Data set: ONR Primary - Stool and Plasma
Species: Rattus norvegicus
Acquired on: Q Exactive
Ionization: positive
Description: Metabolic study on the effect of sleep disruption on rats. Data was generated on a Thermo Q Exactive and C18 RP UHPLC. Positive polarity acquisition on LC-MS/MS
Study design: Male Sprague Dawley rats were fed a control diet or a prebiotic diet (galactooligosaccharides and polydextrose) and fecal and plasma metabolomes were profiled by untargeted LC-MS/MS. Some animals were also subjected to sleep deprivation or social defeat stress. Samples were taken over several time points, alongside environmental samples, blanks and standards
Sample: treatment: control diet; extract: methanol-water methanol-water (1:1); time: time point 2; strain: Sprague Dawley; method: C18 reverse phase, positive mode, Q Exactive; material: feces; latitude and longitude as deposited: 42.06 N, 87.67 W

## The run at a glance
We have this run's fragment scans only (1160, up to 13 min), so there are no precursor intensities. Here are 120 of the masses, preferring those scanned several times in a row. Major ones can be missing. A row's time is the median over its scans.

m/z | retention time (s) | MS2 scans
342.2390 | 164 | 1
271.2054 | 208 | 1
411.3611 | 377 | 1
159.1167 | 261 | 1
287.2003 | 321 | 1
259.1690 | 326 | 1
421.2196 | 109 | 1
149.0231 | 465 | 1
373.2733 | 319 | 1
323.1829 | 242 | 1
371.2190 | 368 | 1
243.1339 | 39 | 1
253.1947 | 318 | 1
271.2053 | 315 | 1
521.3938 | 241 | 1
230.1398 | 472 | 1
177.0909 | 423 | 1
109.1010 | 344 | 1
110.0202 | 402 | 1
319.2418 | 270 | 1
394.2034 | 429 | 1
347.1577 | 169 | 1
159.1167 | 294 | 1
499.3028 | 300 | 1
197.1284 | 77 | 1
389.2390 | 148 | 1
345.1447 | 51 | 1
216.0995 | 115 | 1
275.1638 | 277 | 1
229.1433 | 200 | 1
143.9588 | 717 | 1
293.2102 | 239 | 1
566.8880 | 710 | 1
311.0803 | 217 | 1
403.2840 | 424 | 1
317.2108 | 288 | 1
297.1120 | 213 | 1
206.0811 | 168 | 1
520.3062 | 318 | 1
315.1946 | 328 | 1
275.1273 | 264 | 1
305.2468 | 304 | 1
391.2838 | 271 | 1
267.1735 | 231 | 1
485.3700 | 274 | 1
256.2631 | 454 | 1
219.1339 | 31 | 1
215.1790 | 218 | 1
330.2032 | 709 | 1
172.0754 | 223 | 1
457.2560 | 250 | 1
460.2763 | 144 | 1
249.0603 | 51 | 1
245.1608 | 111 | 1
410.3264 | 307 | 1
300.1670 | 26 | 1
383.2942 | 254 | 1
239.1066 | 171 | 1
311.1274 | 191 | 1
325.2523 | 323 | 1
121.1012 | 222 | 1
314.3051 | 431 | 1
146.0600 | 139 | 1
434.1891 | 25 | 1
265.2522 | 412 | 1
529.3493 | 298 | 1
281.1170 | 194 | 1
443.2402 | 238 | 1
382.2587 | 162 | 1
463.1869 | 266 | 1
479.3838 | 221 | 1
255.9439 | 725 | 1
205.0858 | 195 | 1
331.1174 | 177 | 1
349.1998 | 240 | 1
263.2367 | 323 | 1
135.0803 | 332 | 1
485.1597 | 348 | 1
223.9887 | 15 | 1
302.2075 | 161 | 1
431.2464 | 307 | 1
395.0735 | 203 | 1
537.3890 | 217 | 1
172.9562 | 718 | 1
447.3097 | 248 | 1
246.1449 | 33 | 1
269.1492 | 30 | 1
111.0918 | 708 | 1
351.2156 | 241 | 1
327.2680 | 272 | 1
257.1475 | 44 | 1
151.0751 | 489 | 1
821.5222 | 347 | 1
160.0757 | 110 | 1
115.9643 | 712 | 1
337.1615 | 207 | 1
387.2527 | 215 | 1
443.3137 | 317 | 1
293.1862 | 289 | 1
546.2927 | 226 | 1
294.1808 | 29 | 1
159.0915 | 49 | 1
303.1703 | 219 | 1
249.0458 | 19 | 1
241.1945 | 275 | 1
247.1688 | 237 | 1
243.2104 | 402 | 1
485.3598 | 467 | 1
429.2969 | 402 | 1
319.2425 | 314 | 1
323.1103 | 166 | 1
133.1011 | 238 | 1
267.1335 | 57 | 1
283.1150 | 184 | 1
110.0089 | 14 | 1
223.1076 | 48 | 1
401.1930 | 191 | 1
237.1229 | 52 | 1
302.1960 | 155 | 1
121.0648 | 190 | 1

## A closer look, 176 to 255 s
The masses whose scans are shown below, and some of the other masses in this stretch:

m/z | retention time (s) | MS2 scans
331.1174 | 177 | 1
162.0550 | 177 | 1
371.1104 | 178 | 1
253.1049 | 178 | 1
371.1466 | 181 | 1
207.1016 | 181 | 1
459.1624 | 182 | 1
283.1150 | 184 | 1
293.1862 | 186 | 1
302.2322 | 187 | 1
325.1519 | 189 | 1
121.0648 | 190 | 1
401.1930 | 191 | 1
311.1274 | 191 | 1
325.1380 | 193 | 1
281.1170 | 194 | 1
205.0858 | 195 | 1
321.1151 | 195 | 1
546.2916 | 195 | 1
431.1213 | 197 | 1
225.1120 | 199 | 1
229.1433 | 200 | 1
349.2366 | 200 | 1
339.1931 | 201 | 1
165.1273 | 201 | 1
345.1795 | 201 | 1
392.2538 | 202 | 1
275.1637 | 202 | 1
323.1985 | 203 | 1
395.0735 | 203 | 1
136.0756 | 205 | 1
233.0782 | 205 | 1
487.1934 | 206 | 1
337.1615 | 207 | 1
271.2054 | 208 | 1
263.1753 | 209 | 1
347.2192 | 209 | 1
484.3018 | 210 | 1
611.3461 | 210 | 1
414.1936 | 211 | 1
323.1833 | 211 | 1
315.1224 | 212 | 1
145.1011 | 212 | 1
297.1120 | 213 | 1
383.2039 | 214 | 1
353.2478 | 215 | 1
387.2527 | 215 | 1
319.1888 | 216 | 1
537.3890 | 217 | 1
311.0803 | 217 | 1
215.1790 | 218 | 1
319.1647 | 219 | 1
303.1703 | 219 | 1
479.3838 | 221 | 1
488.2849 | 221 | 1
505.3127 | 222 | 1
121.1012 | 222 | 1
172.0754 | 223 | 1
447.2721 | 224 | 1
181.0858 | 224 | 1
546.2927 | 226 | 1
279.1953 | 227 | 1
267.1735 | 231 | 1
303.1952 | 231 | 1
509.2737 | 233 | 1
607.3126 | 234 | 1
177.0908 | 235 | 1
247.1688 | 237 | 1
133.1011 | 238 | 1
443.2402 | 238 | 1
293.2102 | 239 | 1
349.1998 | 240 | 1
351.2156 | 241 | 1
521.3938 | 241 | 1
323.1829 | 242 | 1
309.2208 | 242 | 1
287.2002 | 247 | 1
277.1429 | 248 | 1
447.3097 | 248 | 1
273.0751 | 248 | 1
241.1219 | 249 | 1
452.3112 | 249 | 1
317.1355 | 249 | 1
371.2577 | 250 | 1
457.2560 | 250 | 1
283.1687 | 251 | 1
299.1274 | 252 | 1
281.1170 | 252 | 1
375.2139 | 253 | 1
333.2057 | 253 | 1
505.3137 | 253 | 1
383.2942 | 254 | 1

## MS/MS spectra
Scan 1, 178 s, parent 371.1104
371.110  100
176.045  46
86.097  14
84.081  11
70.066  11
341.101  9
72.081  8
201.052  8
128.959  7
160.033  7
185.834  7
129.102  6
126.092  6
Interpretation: Precursor loses CH2O to 341.101. Small ions: 129.102 C6H13N2O+, 126.092 C7H12NO+, 86.097 C5H12N+, 84.081 C5H10N+, 72.081 C4H10N+. Commonly read as 86.097 (leucine or isoleucine immonium), 84.081 (lysine or pipecolate immonium), though other structures fit.

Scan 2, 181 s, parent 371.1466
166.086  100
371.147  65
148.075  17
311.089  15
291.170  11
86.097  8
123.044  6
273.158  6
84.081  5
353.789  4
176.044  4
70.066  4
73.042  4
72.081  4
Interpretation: Small ions: 123.044 C7H7O2+, 86.097 C5H12N+, 84.081 C5H10N+.

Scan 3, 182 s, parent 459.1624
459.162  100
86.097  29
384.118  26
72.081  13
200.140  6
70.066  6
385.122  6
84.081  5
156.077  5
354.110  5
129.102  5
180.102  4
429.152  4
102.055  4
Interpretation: Precursor loses CH2O to 429.152. Small ions: 156.077 C6H10N3O2+, 102.055 C4H8NO2+, 86.097 C5H12N+, 84.081 C5H10N+, 72.081 C4H10N+, 70.066 C4H8N+. Commonly read as 86.097 (leucine or isoleucine immonium), 84.081 (lysine or pipecolate immonium), 70.066 (proline immonium), though other structures fit.

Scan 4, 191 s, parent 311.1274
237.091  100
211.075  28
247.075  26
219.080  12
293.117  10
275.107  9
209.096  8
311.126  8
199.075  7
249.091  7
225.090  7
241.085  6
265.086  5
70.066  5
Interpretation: Ion C19H19O4+, likely [M+H]+ of C19H18O4; structure open.
Peak assignments:
- 199.075 C13H11O2+
- 209.096 C15H13O+
- 211.075 C14H11O2+
- 219.080 C16H11O+
- 225.090 C15H13O2+
- 237.091 C16H13O2+
- 247.075 C17H11O2+
- 249.091 C17H13O2+
- 265.086 C17H13O3+
- 275.107 C19H15O2+
- 293.117 C19H17O3+
- 311.126 C19H19O4+ precursor
Candidates for C19H18O4 [M+H]+, with the chance of each:
- O=C1CCc2ccc(O)c(c2)-c2cc(ccc2O)CCC2OC12: 0.17
- O=C1C=CCCc2ccc(O)c(c2)-c2cc(ccc2O)CC1O: 0.07
- O=C1Cc2ccc(O)c(c2)-c2cc(ccc2O)CCCC2OC12: 0.05
- O=C1C=CC(O)Cc2ccc(O)c(c2)-c2cc(ccc2O)CC1: 0.03
- other: 0.68

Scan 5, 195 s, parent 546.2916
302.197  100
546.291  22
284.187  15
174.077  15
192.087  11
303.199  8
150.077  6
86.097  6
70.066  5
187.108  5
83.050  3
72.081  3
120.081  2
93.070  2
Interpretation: Small ions: 174.077 C8H8N5+, 150.077 C6H8N5+, 86.097 C5H12N+, 70.066 C4H8N+. Tentative formulas, best first: C27H40N5O7+ 0.13.

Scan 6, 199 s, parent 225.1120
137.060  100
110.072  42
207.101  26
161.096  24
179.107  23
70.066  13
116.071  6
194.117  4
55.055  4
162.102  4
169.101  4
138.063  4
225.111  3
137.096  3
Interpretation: Precursor loses H2O to 207.101, CH2O2 to 179.107, CH2O2 + H2O to 161.096. Small ions: 116.071 C5H10NO2+, 110.072 C5H8N3+. Commonly read as 110.072 (histidine immonium), though other structures fit.

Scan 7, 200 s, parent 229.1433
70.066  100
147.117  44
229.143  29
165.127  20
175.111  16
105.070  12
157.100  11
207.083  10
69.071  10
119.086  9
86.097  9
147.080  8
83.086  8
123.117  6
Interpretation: Precursor loses 3 H2O to 175.111, CH2O2 + H2O to 165.127. Small ions: 165.127 C11H17O+, 123.117 C9H15+, 86.097 C5H12N+, 83.086 C6H11+, 70.066 C4H8N+, 69.071 C5H9+. Commonly read as 70.066 (proline immonium), though other structures fit.

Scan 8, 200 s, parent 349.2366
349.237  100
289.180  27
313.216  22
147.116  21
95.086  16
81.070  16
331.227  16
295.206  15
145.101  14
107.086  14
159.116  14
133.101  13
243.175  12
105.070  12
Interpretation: Tentatively Alfadolone, CC12CC(=O)C3C(CCC4CC(O)CCC43C)C1CCC2C(=O)CO (C21H32O4, [M+H]+).
Peak assignments:
- 81.070 C6H9+
- 95.086 C7H11+
- 105.070 C8H9+
- 107.086 C8H11+
- 133.101 C10H13+
- 145.101 C11H13+
- 147.116 C11H15+
- 159.116 C12H15+
- 243.175 C17H23O+
- 289.180 C18H25O3+
- 295.206 C21H27O+
- 313.216 C21H29O2+
- 331.227 C21H31O3+
- 349.237 C21H33O4+ precursor
Candidates for C21H32O4 [M+H]+, with the chance of each:
- Alfadolone, CC12CC(=O)C3C(CCC4CC(O)CCC43C)C1CCC2C(=O)CO: 0.50
- CC(=O)C1(O)CCC2C3CCC4CC(O)CCC4(C)C3C(=O)CC21C: 0.10
- CC(=O)C1CCC2C3CCC4CC(O)C(O)CC4(C)C3C(=O)CC12C: 0.08
- CC(=O)C1(O)CCC2C3CC(=O)C4CC(O)CCC4(C)C3CCC21C: 0.05
- CC1(O)OC2OC3CC24C(CCC14)C1CCC2CC(O)CCC2(C)C31: 0.04
- other: 0.23

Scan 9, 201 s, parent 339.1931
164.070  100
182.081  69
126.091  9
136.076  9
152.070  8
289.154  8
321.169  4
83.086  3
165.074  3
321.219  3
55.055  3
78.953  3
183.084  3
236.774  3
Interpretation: Tentative composition C20H28NaO3+. This ion alone may not settle the call. Much of the strong signal is not assigned to this ion.

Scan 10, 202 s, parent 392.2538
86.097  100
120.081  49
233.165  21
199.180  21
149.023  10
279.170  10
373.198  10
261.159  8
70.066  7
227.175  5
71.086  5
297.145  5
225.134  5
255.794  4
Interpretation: [M+H]+ of C21H33N3O4; a weak lead is Leu-Leu-Phe, CC(C)CC(N)C(=O)NC(CC(C)C)C(=O)NC(Cc1ccccc1)C(=O)O or something close to it.
Peak assignments:
- 70.066 C4H8N+
- 71.086 C5H11+
- 86.097 C5H12N+
- 120.081 C8H10N+
- 149.023 C8H5O3+
- 199.180 C11H23N2O+
- 227.175 C12H23N2O2+
- 233.165 C14H21N2O+
- 261.159 C15H21N2O2+
- 279.170 C15H23N2O3+
Candidates for C21H33N3O4 [M+H]+, with the chance of each:
- Leu-Leu-Phe, CC(C)CC(N)C(=O)NC(CC(C)C)C(=O)NC(Cc1ccccc1)C(=O)O: 0.21
- Ile-Leu-Phe, CCC(C)C(N)C(=O)NC(CC(C)C)C(=O)NC(Cc1ccccc1)C(=O)O: 0.05
- Leu-Ile-Phe, CCC(C)C(NC(=O)C(N)CC(C)C)C(=O)NC(Cc1ccccc1)C(=O)O: 0.05
- Ile-Ile-Phe, CCC(C)C(N)C(=O)NC(C(=O)NC(Cc1ccccc1)C(=O)O)C(C)CC: 0.04
- other: 0.65

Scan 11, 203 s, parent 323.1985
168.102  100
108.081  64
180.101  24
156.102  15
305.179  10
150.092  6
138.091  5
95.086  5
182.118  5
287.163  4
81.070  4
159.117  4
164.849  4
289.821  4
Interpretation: Tentative composition C20H28NaO2+. This ion alone may not settle the call. Much of the strong signal is not assigned to this ion.

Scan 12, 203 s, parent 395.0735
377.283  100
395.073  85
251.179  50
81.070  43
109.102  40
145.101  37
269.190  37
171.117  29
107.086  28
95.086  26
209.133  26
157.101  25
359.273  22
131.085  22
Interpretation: Small ions: 171.117 C13H15+, 157.101 C12H13+, 145.101 C11H13+, 131.085 C10H11+, 109.102 C8H13+, 107.086 C8H11+, 95.086 C7H11+, 81.070 C6H9+.

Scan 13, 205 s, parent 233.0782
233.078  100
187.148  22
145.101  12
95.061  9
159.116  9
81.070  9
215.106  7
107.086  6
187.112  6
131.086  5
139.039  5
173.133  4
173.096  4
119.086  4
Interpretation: Composition C11H14NaO4+; not identified further. This scan alone may not settle the call.

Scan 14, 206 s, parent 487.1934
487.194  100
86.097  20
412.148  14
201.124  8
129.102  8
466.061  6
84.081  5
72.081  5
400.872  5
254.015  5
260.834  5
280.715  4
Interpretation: Small ions: 129.102 C6H13N2O+, 86.097 C5H12N+, 84.081 C5H10N+, 72.081 C4H10N+. Commonly read as 86.097 (leucine or isoleucine immonium), 84.081 (lysine or pipecolate immonium), though other structures fit.

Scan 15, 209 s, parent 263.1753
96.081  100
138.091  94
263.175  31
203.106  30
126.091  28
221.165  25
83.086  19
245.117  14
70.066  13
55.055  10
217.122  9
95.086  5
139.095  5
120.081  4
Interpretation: Tentative composition C15H23N2O2+.
Peak assignments:
- 55.055 C4H7+
- 70.066 C4H8N+
- 83.086 C6H11+
- 95.086 C7H11+
- 96.081 C6H10N+
- 120.081 C8H10N+
- 126.091 C7H12NO+
- 138.091 C8H12NO+
- 203.106 C13H15O2+
- 217.122 C14H17O2+
- 221.165 C13H21N2O+
- 263.175 C15H23N2O2+ precursor

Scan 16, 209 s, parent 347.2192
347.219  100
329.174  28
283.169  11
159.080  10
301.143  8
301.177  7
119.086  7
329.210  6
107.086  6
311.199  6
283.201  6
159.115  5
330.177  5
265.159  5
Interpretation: Precursor loses H2O to 329.210, 2 H2O to 311.199, C2H6O to 301.177. Small ions: 119.086 C9H11+, 107.086 C8H11+.

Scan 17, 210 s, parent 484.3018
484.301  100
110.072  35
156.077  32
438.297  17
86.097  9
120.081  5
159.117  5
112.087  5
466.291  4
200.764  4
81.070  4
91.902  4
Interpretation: Ion C24H42N3O7+, likely [M+H]+ of C24H41N3O7; structure open.
Peak assignments:
- 81.070 C6H9+
- 86.097 C5H12N+
- 110.072 C5H8N3+
- 112.087 C5H10N3+
- 120.081 C8H10N+
- 156.077 C6H10N3O2+
- 159.117 C12H15+
- 438.297 C23H40N3O5+
- 466.291 C24H40N3O6+
- 484.301 C24H42N3O7+ precursor
Candidates for C24H41N3O7 [M+H]+, with the chance of each:
- CC(CCCCCCCCCC(=O)NC(Cc1cnc[nH]1)C(=O)O)OC1OC(C)C(O)CC1O (in silico): 0.11
- other: 0.89

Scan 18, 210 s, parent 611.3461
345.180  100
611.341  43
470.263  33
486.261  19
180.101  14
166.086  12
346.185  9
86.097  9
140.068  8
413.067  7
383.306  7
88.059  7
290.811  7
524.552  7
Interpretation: Ion C33H47N4O7+, likely [M+H]+ of C33H46N4O7; structure open.
Peak assignments:
- 86.097 C5H12N+
- 166.086 C9H12NO2+
- 180.101 C8H12N4O+•
- 345.180 C19H25N2O4+
- 383.306 C25H39N2O+
- 486.261 C26H36N3O6+
- 611.341 C33H47N4O7+ precursor
Candidates for C33H46N4O7 [M+H]+, with the chance of each:
- CCC1C(C=C2NC(Cc3[nH]c(CC4NC(=O)C(C(C)O)=C4C)c(C)c3CCC(=O)O)=C(CCC(=O)O)C2C)NC(=O)C1C: 0.09
- CCC1C(CC2=NC(Cc3[nH]c(CC4NC(=O)C(CCO)=C4C)c(C)c3CCC(=O)O)C(CCC(=O)O)=C2C)NC(=O)C1C (in silico): 0.07
- CCC1=C(C)C(Cc2[nH]c(Cc3[nH]c(CC4NC(=O)C(C)C4CCO)c(C)c3CCC(=O)O)c(CCC(=O)O)c2C)NC1=O (in silico): 0.04
- other: 0.80

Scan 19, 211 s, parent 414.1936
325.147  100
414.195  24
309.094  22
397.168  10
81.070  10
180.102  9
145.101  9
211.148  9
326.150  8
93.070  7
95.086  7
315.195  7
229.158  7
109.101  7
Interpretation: Precursor loses NH3 to 397.168. Tentative formulas, best first: C23H29ClN3O2+ 0.53; C20H32NO6S+ 0.45. The first would be C23H28ClN3O2 as [M+H]+. Under C23H29ClN3O2+: fragment formulas: 397.168 C23H26ClN2O2+, 325.147 C20H22ClN2+, 229.158 C16H21O+, 211.148 C16H19+, 180.102 C10H14NO2+, 145.101 C11H13+, 109.101 C8H13+, 95.086 C7H11+, 93.070 C7H9+, 81.070 C6H9+.

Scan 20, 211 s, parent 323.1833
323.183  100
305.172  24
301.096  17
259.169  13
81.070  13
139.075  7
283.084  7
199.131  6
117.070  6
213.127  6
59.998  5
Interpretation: Small ions: 117.070 C9H9+, 81.070 C6H9+.

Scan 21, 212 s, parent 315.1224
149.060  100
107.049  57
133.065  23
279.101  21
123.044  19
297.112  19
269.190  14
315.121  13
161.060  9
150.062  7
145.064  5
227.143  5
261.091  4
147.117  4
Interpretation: Ion C18H19O5+, likely [M+H]+ of C18H18O5; structure open.
Peak assignments:
- 107.049 C7H7O+
- 123.044 C7H7O2+
- 133.065 C9H9O+
- 145.064 C10H9O+
- 147.117 C11H15+
- 149.060 C9H9O2+
- 161.060 C10H9O2+
- 227.143 C16H19O+
- 261.091 C18H13O2+
- 279.101 C18H15O3+
- 297.112 C18H17O4+
- 315.121 C18H19O5+ precursor
Candidates for C18H18O5 [M+H]+, with the chance of each:
- 4-Hydroxyenterolactone, O=C1OCC(Cc2cccc(O)c2)C1Cc1ccc(O)c(O)c1: 0.23
- 4'-Hydroxyenterolactone, O=C1OCC(Cc2ccc(O)c(O)c2)C1Cc1cccc(O)c1: 0.20
- 5-Hydroxyenterolactone, O=C1OCC(Cc2cccc(O)c2)C1Cc1cc(O)cc(O)c1: 0.06
- 2'-Hydroxyenterolactone, O=C1OCC(Cc2cccc(O)c2O)C1Cc1cccc(O)c1: 0.05
- other: 0.46

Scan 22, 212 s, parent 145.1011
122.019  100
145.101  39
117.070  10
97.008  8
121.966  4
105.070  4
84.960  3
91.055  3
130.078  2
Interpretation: Composition C11H13+; not identified further. Possibly formed in the source. Much of the strong signal is not assigned to this ion.

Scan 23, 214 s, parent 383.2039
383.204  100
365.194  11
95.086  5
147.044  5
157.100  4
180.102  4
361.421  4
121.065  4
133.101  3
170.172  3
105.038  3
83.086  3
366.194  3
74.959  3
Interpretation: Tentative composition C18H32NaO7+.
Peak assignments:
- 83.086 C6H11+
- 95.086 C7H11+
- 121.065 C8H9O+
- 133.101 C10H13+
- 147.044 C9H7O2+
- 157.100 C12H13+
- 365.194 C18H30NaO6+
- 383.204 C18H32NaO7+ precursor

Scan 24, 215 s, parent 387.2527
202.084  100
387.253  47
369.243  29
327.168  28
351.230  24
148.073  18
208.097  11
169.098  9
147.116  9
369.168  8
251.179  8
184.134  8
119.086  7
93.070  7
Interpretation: Tentative composition C24H35O4+.

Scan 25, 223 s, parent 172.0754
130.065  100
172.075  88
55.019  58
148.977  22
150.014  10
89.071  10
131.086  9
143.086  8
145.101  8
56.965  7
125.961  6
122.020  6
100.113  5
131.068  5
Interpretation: Tentatively Indole-3-propionic acid, O=C(O)CCc1c[nH]c2ccccc12 (C11H11NO2, [M+H-H2O]+).
Peak assignments:
- 55.019 C3H3O+
- 130.065 C9H8N+
- 172.075 C11H10NO+ precursor
Candidates for C11H11NO2 [M+H-H2O]+, with the chance of each:
- Indole-3-propionic acid, O=C(O)CCc1c[nH]c2ccccc12: 0.53
- other: 0.47

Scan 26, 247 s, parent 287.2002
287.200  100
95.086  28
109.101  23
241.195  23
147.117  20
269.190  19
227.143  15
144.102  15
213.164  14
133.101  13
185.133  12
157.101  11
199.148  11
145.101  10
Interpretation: Composition C19H27O2+; not identified further.
Peak assignments:
- 95.086 C7H11+
- 109.101 C8H13+
- 133.101 C10H13+
- 145.101 C11H13+
- 147.117 C11H15+
- 157.101 C12H13+
- 185.133 C14H17+
- 199.148 C15H19+
- 213.164 C16H21+
- 227.143 C16H19O+
- 241.195 C18H25+
- 269.190 C19H25O+
- 287.200 C19H27O2+ precursor

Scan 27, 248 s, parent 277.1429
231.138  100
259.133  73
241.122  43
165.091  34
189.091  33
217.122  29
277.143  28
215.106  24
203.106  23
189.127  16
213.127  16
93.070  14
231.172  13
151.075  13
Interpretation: Composition C16H21O4+; not identified further.
Peak assignments:
- 93.070 C7H9+
- 151.075 C9H11O2+
- 165.091 C10H13O2+
- 189.091 C12H13O2+
- 189.127 C13H17O+
- 203.106 C13H15O2+
- 213.127 C15H17O+
- 215.106 C14H15O2+
- 217.122 C14H17O2+
- 231.138 C15H19O2+
- 241.122 C16H17O2+
- 259.133 C16H19O3+
- 277.143 C16H21O4+ precursor
Candidates, with the chance of each:
- CC1=C(C)C(=O)C(CCC2(C)CCC(=O)O2)=C(C)C1=O as [M+H]+: 0.17
- Tocopheronic acid, CC1=C(C)C(=O)C(CCC(C)(O)CCC(=O)O)=C(C)C1=O as [M+H-H2O]+: 0.11
- CC(=CCC1=C(C)C(=O)C(C)=C(C)C1=O)CCC(=O)O as [M+H]+: 0.09
- other: 0.63

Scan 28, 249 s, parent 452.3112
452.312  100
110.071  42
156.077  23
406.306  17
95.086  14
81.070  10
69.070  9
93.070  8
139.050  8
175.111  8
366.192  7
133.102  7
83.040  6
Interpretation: Ion C24H42N3O5+, likely [M+H]+ of C24H41N3O5; structure open.
Peak assignments:
- 69.070 C5H9+
- 81.070 C6H9+
- 93.070 C7H9+
- 95.086 C7H11+
- 110.071 C5H8N3+
- 139.050 C6H7N2O2+
- 156.077 C6H10N3O2+
- 175.111 C12H15O+
- 406.306 C23H40N3O3+
- 452.312 C24H42N3O5+ precursor
Candidates for C24H41N3O5 [M+H]+, with the chance of each:
- O=C(O)CCCCCCCCCCCCCCCCC(=O)NC(Cc1cnc[nH]1)C(=O)O (in silico): 0.11
- O=C(CCCCCCCC1OC1CCCCCCCCO)NC(Cc1cnc[nH]1)C(=O)O (in silico): 0.08
- other: 0.81

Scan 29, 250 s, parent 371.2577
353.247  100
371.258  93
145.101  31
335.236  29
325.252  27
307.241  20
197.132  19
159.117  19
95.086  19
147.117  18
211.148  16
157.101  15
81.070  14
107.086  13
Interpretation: Composition C24H35O3+; not identified further. Likely class: Steroids and steroid derivatives.
Peak assignments:
- 81.070 C6H9+
- 95.086 C7H11+
- 107.086 C8H11+
- 145.101 C11H13+
- 147.117 C11H15+
- 157.101 C12H13+
- 159.117 C12H15+
- 197.132 C15H17+
- 211.148 C16H19+
- 307.241 C23H31+
- 325.252 C23H33O+
- 335.236 C24H31O+
- 353.247 C24H33O2+
- 371.258 C24H35O3+ precursor

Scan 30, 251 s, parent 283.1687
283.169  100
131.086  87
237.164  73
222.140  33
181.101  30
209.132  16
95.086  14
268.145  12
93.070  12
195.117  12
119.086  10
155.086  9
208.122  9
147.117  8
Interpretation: Composition C19H23O2+; not identified further.
Peak assignments:
- 93.070 C7H9+
- 95.086 C7H11+
- 119.086 C9H11+
- 131.086 C10H11+
- 147.117 C11H15+
- 155.086 C12H11+
- 181.101 C14H13+
- 195.117 C15H15+
- 209.132 C16H17+
- 222.140 C17H18+•
- 237.164 C18H21+
- 268.145 C18H20O2+•
- 283.169 C19H23O2+ precursor

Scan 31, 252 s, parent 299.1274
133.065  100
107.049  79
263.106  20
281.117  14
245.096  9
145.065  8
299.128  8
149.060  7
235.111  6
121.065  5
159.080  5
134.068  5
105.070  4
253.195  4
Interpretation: Level 2: Enterolactone | C18H18O4 | [M+H]+ | C(c1cccc(O)c1)C1COC(=O)C1Cc1cccc(O)c1.
Peak assignments:
- 105.070 C8H9+
- 107.049 C7H7O+
- 121.065 C8H9O+
- 133.065 C9H9O+
- 145.065 C10H9O+
- 149.060 C9H9O2+
- 159.080 C11H11O+
- 235.111 C17H15O+
- 245.096 C18H13O+
- 263.106 C18H15O2+
- 281.117 C18H17O3+
- 299.128 C18H19O4+ precursor

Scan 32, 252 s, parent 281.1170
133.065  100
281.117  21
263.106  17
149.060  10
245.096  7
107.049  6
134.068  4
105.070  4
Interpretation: Comes out with scan 31, and together they fit one molecule, C18H18O4, as [M+H]+ there and [M+H-H2O]+ here. So this ion is probably C18H17O3+.
Peak assignments:
- 107.049 C7H7O+
- 133.065 C9H9O+
- 149.060 C9H9O2+
- 245.096 C18H13O+
- 263.106 C18H15O2+
- 281.117 C18H17O3+ precursor

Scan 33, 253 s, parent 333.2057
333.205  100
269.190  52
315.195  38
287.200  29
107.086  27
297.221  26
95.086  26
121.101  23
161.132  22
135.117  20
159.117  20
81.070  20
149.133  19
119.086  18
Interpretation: Ion C20H29O4+, likely [M+H]+ of C20H28O4; structure open.
Peak assignments:
- 81.070 C6H9+
- 95.086 C7H11+
- 107.086 C8H11+
- 119.086 C9H11+
- 121.101 C9H13+
- 135.117 C10H15+
- 149.133 C11H17+
- 159.117 C12H15+
- 161.132 C12H17+
- 269.190 C19H25O+
- 287.200 C19H27O2+
- 315.195 C20H27O3+
- 333.205 C20H29O4+ precursor

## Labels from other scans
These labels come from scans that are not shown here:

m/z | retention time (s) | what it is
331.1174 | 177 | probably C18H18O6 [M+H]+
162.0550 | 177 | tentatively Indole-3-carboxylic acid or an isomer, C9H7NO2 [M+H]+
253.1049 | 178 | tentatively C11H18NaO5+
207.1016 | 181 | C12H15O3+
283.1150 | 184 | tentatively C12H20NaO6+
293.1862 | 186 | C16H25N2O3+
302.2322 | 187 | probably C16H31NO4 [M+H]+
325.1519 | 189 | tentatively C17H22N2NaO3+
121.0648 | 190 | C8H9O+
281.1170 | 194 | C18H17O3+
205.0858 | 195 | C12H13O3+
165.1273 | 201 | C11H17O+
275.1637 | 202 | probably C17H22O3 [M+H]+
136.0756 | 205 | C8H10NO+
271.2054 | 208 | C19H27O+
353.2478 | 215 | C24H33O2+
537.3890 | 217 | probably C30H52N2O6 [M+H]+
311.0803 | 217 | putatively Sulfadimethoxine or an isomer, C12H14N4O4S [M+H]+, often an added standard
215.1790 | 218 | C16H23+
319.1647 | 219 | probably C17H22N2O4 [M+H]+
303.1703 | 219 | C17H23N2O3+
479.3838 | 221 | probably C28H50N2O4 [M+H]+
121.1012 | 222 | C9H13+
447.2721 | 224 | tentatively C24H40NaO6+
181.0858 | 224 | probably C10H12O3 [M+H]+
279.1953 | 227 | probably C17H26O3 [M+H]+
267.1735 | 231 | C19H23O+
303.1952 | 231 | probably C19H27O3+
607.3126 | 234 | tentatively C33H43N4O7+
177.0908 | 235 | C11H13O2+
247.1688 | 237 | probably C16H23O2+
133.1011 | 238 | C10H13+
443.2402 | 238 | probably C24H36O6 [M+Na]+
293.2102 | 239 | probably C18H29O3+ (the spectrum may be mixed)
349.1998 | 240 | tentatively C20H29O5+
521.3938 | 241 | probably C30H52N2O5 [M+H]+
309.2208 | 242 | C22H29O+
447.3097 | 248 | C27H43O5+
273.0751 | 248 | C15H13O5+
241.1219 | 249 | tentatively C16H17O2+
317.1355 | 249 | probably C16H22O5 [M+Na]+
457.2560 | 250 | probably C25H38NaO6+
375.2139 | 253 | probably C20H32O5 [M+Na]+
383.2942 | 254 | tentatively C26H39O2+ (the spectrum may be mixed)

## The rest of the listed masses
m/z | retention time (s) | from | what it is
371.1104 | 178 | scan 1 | unassigned
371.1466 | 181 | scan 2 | unassigned
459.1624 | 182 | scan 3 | unassigned
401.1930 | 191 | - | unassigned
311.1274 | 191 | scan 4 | probably C19H18O4 [M+H]+
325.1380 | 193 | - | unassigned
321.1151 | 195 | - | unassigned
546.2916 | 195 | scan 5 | unassigned
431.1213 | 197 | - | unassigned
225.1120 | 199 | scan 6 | unassigned
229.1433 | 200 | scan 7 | unassigned
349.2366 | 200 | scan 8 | tentatively Alfadolone, C21H32O4 [M+H]+
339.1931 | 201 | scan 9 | tentatively C20H28NaO3+ (the spectrum may be mixed)
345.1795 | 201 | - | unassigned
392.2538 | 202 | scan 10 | tentatively Leu-Leu-Phe or an isomer, C21H33N3O4 [M+H]+
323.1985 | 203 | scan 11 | tentatively C20H28NaO2+ (the spectrum may be mixed)
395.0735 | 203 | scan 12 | unassigned
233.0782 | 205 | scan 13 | probably C11H14NaO4+
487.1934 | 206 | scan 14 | unassigned
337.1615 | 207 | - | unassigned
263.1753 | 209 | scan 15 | tentatively C15H23N2O2+
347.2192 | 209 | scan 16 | unassigned
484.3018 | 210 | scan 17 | probably C24H41N3O7 [M+H]+
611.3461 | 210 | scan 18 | probably C33H46N4O7 [M+H]+
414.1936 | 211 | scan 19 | unassigned
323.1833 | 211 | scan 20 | unassigned
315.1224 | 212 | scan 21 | probably C18H18O5 [M+H]+
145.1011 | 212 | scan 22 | probably C11H13+ (the spectrum may be mixed)
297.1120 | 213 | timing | probably [M+H-H2O]+ of the molecule that gives 315.1224 (C18H18O5)
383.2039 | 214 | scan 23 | tentatively C18H32NaO7+
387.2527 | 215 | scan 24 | tentatively C24H35O4+
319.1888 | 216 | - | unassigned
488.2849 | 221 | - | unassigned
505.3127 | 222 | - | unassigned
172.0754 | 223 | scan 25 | tentatively Indole-3-propionic acid, C11H11NO2 [M+H-H2O]+
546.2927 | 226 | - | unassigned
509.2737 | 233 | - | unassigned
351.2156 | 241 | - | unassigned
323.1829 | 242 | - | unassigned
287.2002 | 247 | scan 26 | C19H27O2+
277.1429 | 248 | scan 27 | C16H21O4+
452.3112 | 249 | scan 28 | probably C24H41N3O5 [M+H]+
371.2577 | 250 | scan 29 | C24H35O3+
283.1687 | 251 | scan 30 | C19H23O2+
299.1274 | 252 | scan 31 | putatively Enterolactone, C18H18O4 [M+H]+
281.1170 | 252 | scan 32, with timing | probably [M+H-H2O]+ of the molecule that gives 299.1274 (putatively Enterolactone)
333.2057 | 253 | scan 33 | probably C20H28O4 [M+H]+
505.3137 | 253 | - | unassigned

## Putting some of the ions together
- At 212 s, 2 masses probably come from one molecule, C18H18O5: 315.1224 [M+H]+ and 297.1120 [M+H-H2O]+.
- At 252 s, 2 masses probably come from one molecule, putatively Enterolactone (C18H18O4): 299.1274 [M+H]+ and 281.1170 [M+H-H2O]+.